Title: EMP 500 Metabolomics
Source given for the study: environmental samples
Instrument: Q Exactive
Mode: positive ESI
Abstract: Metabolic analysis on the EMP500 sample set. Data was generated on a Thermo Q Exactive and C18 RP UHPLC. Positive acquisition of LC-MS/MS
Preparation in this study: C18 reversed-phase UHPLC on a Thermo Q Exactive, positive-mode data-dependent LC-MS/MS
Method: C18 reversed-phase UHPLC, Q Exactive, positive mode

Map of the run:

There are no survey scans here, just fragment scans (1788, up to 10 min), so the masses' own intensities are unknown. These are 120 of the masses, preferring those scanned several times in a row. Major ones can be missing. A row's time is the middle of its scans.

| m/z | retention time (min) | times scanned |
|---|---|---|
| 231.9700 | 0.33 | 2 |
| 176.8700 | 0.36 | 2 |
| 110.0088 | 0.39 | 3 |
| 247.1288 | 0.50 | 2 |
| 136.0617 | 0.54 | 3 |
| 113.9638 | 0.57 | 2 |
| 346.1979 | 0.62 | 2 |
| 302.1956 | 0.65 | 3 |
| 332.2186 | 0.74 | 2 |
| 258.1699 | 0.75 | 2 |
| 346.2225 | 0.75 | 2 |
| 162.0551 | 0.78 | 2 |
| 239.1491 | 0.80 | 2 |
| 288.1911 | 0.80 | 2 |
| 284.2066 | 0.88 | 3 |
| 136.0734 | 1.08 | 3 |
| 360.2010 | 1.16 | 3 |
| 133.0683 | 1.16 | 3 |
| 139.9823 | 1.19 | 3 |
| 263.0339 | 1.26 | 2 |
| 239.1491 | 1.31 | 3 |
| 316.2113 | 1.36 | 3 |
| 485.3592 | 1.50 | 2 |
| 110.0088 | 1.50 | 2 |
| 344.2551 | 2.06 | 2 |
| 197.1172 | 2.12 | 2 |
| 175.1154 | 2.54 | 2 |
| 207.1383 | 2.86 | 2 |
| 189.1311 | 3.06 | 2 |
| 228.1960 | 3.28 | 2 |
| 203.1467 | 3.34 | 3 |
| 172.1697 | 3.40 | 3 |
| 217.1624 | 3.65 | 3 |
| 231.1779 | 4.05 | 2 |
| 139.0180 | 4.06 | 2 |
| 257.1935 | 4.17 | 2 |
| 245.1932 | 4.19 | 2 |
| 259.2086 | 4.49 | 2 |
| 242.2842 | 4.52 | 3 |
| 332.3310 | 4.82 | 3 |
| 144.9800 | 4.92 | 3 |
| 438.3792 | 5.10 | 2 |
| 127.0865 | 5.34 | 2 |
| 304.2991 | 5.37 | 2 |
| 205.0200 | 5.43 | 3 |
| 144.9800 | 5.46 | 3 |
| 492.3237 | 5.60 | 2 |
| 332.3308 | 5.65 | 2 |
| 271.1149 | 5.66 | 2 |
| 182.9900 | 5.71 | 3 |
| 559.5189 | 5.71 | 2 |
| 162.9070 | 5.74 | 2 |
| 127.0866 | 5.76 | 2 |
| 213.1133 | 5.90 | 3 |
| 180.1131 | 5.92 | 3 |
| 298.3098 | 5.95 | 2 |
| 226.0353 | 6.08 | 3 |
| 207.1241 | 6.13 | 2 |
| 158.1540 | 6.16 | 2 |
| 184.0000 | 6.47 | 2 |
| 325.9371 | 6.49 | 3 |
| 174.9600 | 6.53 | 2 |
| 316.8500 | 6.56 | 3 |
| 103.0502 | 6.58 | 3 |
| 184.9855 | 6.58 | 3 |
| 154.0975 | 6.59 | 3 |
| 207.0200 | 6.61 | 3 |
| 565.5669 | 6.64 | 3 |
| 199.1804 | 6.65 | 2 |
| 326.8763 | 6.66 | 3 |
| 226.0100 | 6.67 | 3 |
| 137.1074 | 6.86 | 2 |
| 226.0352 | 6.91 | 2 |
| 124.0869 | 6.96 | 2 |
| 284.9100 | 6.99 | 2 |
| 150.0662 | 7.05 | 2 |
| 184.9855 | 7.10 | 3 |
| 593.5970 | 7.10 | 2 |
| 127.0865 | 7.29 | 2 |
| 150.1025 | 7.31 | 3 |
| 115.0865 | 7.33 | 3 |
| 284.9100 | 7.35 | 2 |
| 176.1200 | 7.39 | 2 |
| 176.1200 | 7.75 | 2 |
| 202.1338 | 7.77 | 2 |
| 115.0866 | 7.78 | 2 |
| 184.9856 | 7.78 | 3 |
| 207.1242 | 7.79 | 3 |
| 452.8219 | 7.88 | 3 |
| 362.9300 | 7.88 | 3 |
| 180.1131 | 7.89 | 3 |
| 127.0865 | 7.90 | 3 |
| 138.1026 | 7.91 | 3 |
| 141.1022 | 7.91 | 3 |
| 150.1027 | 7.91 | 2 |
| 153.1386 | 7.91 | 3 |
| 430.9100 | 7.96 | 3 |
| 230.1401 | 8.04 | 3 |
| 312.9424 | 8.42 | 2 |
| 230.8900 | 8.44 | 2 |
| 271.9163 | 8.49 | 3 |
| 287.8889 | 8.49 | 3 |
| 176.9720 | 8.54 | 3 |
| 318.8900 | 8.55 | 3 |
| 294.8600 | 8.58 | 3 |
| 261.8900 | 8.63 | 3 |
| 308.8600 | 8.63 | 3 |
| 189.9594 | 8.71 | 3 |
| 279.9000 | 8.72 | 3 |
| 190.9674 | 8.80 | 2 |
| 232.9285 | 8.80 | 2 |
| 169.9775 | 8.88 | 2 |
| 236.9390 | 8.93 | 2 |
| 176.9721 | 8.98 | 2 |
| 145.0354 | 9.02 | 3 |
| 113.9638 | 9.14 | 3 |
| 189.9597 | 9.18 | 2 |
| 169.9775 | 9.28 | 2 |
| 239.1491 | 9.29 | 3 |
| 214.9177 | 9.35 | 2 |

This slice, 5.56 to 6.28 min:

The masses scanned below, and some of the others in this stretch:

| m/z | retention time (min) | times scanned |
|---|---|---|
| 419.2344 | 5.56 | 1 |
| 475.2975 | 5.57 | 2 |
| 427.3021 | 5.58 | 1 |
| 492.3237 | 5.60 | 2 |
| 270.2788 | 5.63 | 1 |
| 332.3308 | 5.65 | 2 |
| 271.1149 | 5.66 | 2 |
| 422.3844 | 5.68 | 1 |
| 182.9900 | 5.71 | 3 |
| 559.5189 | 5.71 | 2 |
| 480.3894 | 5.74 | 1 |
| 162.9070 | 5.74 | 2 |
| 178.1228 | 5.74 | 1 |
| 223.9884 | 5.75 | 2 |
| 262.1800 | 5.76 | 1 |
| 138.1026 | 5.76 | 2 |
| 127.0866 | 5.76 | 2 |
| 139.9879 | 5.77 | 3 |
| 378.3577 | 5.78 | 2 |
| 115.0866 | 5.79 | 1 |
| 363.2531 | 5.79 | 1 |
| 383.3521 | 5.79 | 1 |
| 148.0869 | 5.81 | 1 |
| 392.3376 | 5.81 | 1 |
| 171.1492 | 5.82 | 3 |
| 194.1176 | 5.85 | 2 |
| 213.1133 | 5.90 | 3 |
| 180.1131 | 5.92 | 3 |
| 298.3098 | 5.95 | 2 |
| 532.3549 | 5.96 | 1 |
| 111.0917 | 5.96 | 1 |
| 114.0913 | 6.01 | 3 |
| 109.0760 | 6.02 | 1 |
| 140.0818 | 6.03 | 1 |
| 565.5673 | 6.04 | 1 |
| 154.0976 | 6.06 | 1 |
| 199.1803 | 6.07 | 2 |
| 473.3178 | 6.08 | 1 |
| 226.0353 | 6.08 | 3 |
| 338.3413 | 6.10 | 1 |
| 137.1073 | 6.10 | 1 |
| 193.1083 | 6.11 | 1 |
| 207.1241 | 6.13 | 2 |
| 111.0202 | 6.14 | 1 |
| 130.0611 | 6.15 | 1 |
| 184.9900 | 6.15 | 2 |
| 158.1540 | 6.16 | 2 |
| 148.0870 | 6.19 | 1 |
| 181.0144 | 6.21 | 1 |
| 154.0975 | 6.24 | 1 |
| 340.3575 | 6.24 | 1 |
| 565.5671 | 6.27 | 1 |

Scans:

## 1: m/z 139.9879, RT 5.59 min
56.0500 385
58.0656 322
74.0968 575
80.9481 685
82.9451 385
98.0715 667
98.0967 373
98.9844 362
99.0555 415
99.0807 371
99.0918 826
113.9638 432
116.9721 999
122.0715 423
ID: No confident formula. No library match.

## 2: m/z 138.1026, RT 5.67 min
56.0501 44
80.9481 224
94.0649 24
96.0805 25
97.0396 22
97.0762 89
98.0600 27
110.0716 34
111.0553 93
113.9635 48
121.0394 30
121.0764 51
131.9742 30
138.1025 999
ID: Best ion formula, uncertain: C7H12N3+.

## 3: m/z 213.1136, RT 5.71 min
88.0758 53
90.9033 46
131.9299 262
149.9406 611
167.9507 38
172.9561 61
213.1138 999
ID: Reads as inorganic or metal-containing ion. (p = 0.80)

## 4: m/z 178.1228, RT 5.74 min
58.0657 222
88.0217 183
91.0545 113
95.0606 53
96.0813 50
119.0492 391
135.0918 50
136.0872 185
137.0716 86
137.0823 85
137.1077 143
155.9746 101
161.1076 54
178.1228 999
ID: Composition C11H16NO+; not identified further.

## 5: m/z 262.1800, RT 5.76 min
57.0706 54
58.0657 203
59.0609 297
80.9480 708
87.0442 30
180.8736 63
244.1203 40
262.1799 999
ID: Best ion formula, uncertain: C16H24NO2+. This scan alone may not settle the call.

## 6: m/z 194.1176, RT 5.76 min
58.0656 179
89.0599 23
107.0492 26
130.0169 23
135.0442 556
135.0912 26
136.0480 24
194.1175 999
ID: Ion C11H16NO2+, likely [M]+ of C11H16NO2; structure open. (p = 0.87).
Assigned peaks: 194.1175: precursor; 135.0442: C8H7O2+; 107.0492: C7H7O+; 58.0656: C3H8N+
Chance of each structure for C11H16NO2 [M]+: (4-carboxyphenyl)methyl-trimethylazanium, C[N+](C)(C)Cc1ccc(C(=O)O)cc1: 0.57; (3-carboxyphenyl)methyl-trimethylazanium, C[N+](C)(C)Cc1cccc(C(=O)O)c1: 0.06; not listed: 0.37

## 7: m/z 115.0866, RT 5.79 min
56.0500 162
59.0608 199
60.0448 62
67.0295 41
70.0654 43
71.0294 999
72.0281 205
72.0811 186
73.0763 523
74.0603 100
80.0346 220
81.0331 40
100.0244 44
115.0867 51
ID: Ion C5H11N2O+, likely [M+H]+ of C5H10N2O; structure open.

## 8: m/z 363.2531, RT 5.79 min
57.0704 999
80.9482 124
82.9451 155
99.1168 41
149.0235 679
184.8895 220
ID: Best ion formula, uncertain: C22H35O4+. (p = 0.50).
Assigned peaks: 149.0235: C8H5O3+; 99.1168: C7H15+; 57.0704: C4H9+
Chance of each structure for C22H34O4 [M+H]+: Diisoheptyl phthalate, CC(C)CCCCOC(=O)c1ccccc1C(=O)OCCCCC(C)C: 0.24; Diheptyl phthalate, CCCCCCCOC(=O)c1ccccc1C(=O)OCCCCCCC: 0.07; not listed: 0.69

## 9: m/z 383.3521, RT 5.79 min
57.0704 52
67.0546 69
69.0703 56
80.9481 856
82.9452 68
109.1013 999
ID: Best ion formula, uncertain: C24H47O3+. (p = 0.61).
Assigned peaks: 109.1013: C8H13+; 69.0703: C5H9+; 67.0546: C5H7+; 57.0704: C4H9+

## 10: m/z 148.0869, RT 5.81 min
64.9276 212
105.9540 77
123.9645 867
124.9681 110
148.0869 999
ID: Composition C8H10N3+; not identified further. This scan alone may not settle the call. Much of the strong signal is not assigned to this ion.

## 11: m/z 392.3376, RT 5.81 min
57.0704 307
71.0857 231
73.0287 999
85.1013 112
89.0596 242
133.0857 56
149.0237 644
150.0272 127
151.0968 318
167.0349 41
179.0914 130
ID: Ion C21H46NO5+, likely [M+NH4]+ of C21H42O5; structure open. (p = 0.78).
Assigned peaks: 179.0914: C7H15O5+; 151.0968: C6H15O4+; 85.1013: C6H13+; 73.0287: C3H5O2+; 71.0857: C5H11+; 57.0704: C4H9+
Chance of each structure for C21H42O5 [M+NH4]+: CCCCCCCCCCCCCCOCCOCCOCCOC=O (in silico): 0.19; not listed: 0.81

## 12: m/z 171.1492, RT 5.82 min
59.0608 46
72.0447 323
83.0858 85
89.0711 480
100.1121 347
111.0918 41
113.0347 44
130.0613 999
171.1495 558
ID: Ion C9H19N2O+, likely [M+H]+ of C9H18N2O; structure open. (p = 0.91).
Assigned peaks: 171.1495: precursor; 111.0918: C6H11N2+; 100.1121: C6H14N+; 89.0711: C3H9N2O+; 83.0858: C6H11+; 72.0447: C3H6NO+; 59.0608: C2H7N2+
Chance of each structure for C9H18N2O [M+H]+: 3-amino-N-cyclohexylpropanamide, NCCC(=O)NC1CCCCC1: 0.21; 3-amino-N-(1-methylcyclopentyl)propanamide, CC1(NC(=O)CCN)CCCC1: 0.05; 2-amino-N-cyclohexylpropanamide, CC(N)C(=O)NC1CCCCC1: 0.03; 3-Cyclohexyl-1,1-dimethylurea, CN(C)C(=O)NC1CCCCC1: 0.03; not listed: 0.68

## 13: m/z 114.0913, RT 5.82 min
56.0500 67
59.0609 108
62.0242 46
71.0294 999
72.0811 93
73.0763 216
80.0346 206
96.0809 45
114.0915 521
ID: Best ion formula, uncertain: C6H12NO+. Much of the strong signal is not assigned to this ion.

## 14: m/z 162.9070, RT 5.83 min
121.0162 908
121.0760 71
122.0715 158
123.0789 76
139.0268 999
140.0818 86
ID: No confident formula. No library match.

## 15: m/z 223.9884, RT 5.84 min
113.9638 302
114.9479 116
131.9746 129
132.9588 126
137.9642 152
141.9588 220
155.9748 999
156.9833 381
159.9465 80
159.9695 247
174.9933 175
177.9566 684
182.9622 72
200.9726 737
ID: Reads as inorganic or metal-containing ion. (p = 0.80)

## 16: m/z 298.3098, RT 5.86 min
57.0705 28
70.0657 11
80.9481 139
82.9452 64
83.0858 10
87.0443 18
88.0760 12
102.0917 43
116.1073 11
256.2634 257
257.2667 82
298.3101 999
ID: Ion C19H40NO+, likely [M+H]+ of C19H39NO; structure open. (p = 0.90). Likely class: Fatty Acyls.
Assigned peaks: 298.3101: precursor; 256.2634: C16H34NO+; 116.1073: C6H14NO+; 102.0917: C5H12NO+; 88.0760: C4H10NO+; 83.0858: C6H11+; 70.0657: C4H8N+; 57.0705: C4H9+

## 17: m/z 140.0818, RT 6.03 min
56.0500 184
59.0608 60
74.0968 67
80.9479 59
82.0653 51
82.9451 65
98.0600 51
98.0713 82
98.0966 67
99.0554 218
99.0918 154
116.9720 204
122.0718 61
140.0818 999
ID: Composition C6H10N3O+; not identified further. (p = 0.99).
Assigned peaks: 140.0818: precursor; 122.0718: C6H8N3+; 99.0554: C4H7N2O+; 98.0713: C4H8N3+; 98.0600: C5H8NO+; 82.0653: C5H8N+; 59.0608: C2H7N2+; 56.0500: C3H6N+

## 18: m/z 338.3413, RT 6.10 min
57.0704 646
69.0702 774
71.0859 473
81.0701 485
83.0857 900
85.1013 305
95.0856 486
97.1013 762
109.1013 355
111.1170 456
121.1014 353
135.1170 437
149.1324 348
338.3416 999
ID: C22H43NO, seen as [M+H]+: FA 22:1 amide. Compound class: fatty acid amide.
Assigned peaks: 338.3416: precursor; 149.1324: C11H17+; 135.1170: C10H15+; 121.1014: C9H13+; 111.1170: C8H15+; 109.1013: C8H13+; 97.1013: C7H13+; 95.0856: C7H11+; 85.1013: C6H13+; 83.0857: C6H11+; 81.0701: C6H9+; 71.0859: C5H11+; 69.0702: C5H9+; 57.0704: C4H9+

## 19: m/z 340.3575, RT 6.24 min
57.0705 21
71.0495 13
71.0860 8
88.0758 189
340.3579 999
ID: Ion C22H46NO+, likely [M+H]+ of C22H45NO; structure open. (p = 0.98).
Assigned peaks: 340.3579: precursor; 88.0758: C4H10NO+; 71.0860: C5H11+; 71.0495: C4H7O+; 57.0705: C4H9+
Chance of each structure for C22H45NO [M+H]+: N-octadecylbutanamide, CCCCCCCCCCCCCCCCCCNC(=O)CCC: 0.47; 2-methyl-N-octadecylpropanamide, CCCCCCCCCCCCCCCCCCNC(=O)C(C)C: 0.04; not listed: 0.49

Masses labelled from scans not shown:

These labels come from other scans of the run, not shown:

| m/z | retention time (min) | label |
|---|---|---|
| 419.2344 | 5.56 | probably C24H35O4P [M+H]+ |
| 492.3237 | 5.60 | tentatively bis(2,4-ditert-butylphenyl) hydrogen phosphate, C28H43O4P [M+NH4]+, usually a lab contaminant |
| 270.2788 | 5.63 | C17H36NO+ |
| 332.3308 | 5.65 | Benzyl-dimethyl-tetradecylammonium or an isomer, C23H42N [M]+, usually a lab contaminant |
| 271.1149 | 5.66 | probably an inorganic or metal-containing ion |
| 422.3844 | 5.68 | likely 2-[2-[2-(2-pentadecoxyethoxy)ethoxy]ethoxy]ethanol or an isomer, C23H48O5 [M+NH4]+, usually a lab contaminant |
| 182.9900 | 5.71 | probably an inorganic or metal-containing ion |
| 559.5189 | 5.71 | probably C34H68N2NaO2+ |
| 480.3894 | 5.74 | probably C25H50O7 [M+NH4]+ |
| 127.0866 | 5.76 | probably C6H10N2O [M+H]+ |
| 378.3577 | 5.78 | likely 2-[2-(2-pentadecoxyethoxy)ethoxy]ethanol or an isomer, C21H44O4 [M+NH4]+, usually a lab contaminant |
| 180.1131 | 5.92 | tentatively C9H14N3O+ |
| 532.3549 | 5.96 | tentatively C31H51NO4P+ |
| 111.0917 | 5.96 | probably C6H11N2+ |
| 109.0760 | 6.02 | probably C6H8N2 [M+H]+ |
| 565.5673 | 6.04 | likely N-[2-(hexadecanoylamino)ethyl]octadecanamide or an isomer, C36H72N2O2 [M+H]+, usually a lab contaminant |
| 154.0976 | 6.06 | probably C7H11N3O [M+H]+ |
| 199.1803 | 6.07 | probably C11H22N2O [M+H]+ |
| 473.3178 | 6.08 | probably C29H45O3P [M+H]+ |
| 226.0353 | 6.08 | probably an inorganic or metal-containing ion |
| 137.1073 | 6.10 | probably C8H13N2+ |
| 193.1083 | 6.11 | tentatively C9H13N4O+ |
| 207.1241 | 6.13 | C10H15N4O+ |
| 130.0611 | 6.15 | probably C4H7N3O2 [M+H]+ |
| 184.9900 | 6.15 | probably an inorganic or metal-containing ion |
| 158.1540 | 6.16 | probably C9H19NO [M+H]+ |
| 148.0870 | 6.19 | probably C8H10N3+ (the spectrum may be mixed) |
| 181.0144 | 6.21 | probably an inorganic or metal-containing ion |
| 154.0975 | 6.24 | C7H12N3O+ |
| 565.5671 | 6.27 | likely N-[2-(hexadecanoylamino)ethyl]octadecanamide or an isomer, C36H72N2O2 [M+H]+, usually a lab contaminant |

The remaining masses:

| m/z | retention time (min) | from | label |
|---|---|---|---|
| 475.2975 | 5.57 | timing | probably [M+H]+ of the molecule that gives 492.3237 (C28H43O4P), usually a lab contaminant |
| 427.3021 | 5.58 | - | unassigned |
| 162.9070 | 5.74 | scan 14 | unassigned |
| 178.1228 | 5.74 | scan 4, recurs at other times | probably C11H16NO+ (perhaps background, or a peak's tail) |
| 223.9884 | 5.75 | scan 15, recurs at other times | probably an inorganic or metal-containing ion (perhaps background, or a peak's tail) |
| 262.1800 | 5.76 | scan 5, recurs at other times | tentatively C16H24NO2+ (perhaps background, or a peak's tail) |
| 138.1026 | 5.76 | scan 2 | tentatively C7H12N3+ |
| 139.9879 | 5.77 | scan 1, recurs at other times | unassigned (perhaps background, or a peak's tail) |
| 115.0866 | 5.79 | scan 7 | probably C5H10N2O [M+H]+ |
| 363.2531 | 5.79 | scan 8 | tentatively C22H35O4+ |
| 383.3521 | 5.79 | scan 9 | tentatively C24H47O3+ |
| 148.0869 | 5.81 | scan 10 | probably C8H10N3+ (the spectrum may be mixed) |
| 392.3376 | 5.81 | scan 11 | probably C21H42O5 [M+NH4]+ |
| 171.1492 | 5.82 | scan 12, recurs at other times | probably C9H18N2O [M+H]+ (perhaps background, or a peak's tail) |
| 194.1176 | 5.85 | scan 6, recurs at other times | probably C11H16NO2 [M]+ (perhaps background, or a peak's tail) |
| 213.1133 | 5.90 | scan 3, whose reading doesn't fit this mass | unassigned |
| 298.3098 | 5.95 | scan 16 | probably C19H39NO [M+H]+ |
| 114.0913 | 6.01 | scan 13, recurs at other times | tentatively C6H12NO+ (the spectrum may be mixed) (perhaps background, or a peak's tail) |
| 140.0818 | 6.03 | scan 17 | C6H10N3O+ |
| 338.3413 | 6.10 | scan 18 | putatively FA 22:1 amide, C22H43NO [M+H]+, usually a lab contaminant |
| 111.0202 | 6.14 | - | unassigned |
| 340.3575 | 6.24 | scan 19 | probably C22H45NO [M+H]+ |

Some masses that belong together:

- At 5.60 min, 2 masses probably come from one molecule, tentatively bis(2,4-ditert-butylphenyl) hydrogen phosphate (C28H43O4P), usually a lab contaminant: 492.3237 [M+NH4]+ and 475.2975 [M+H]+.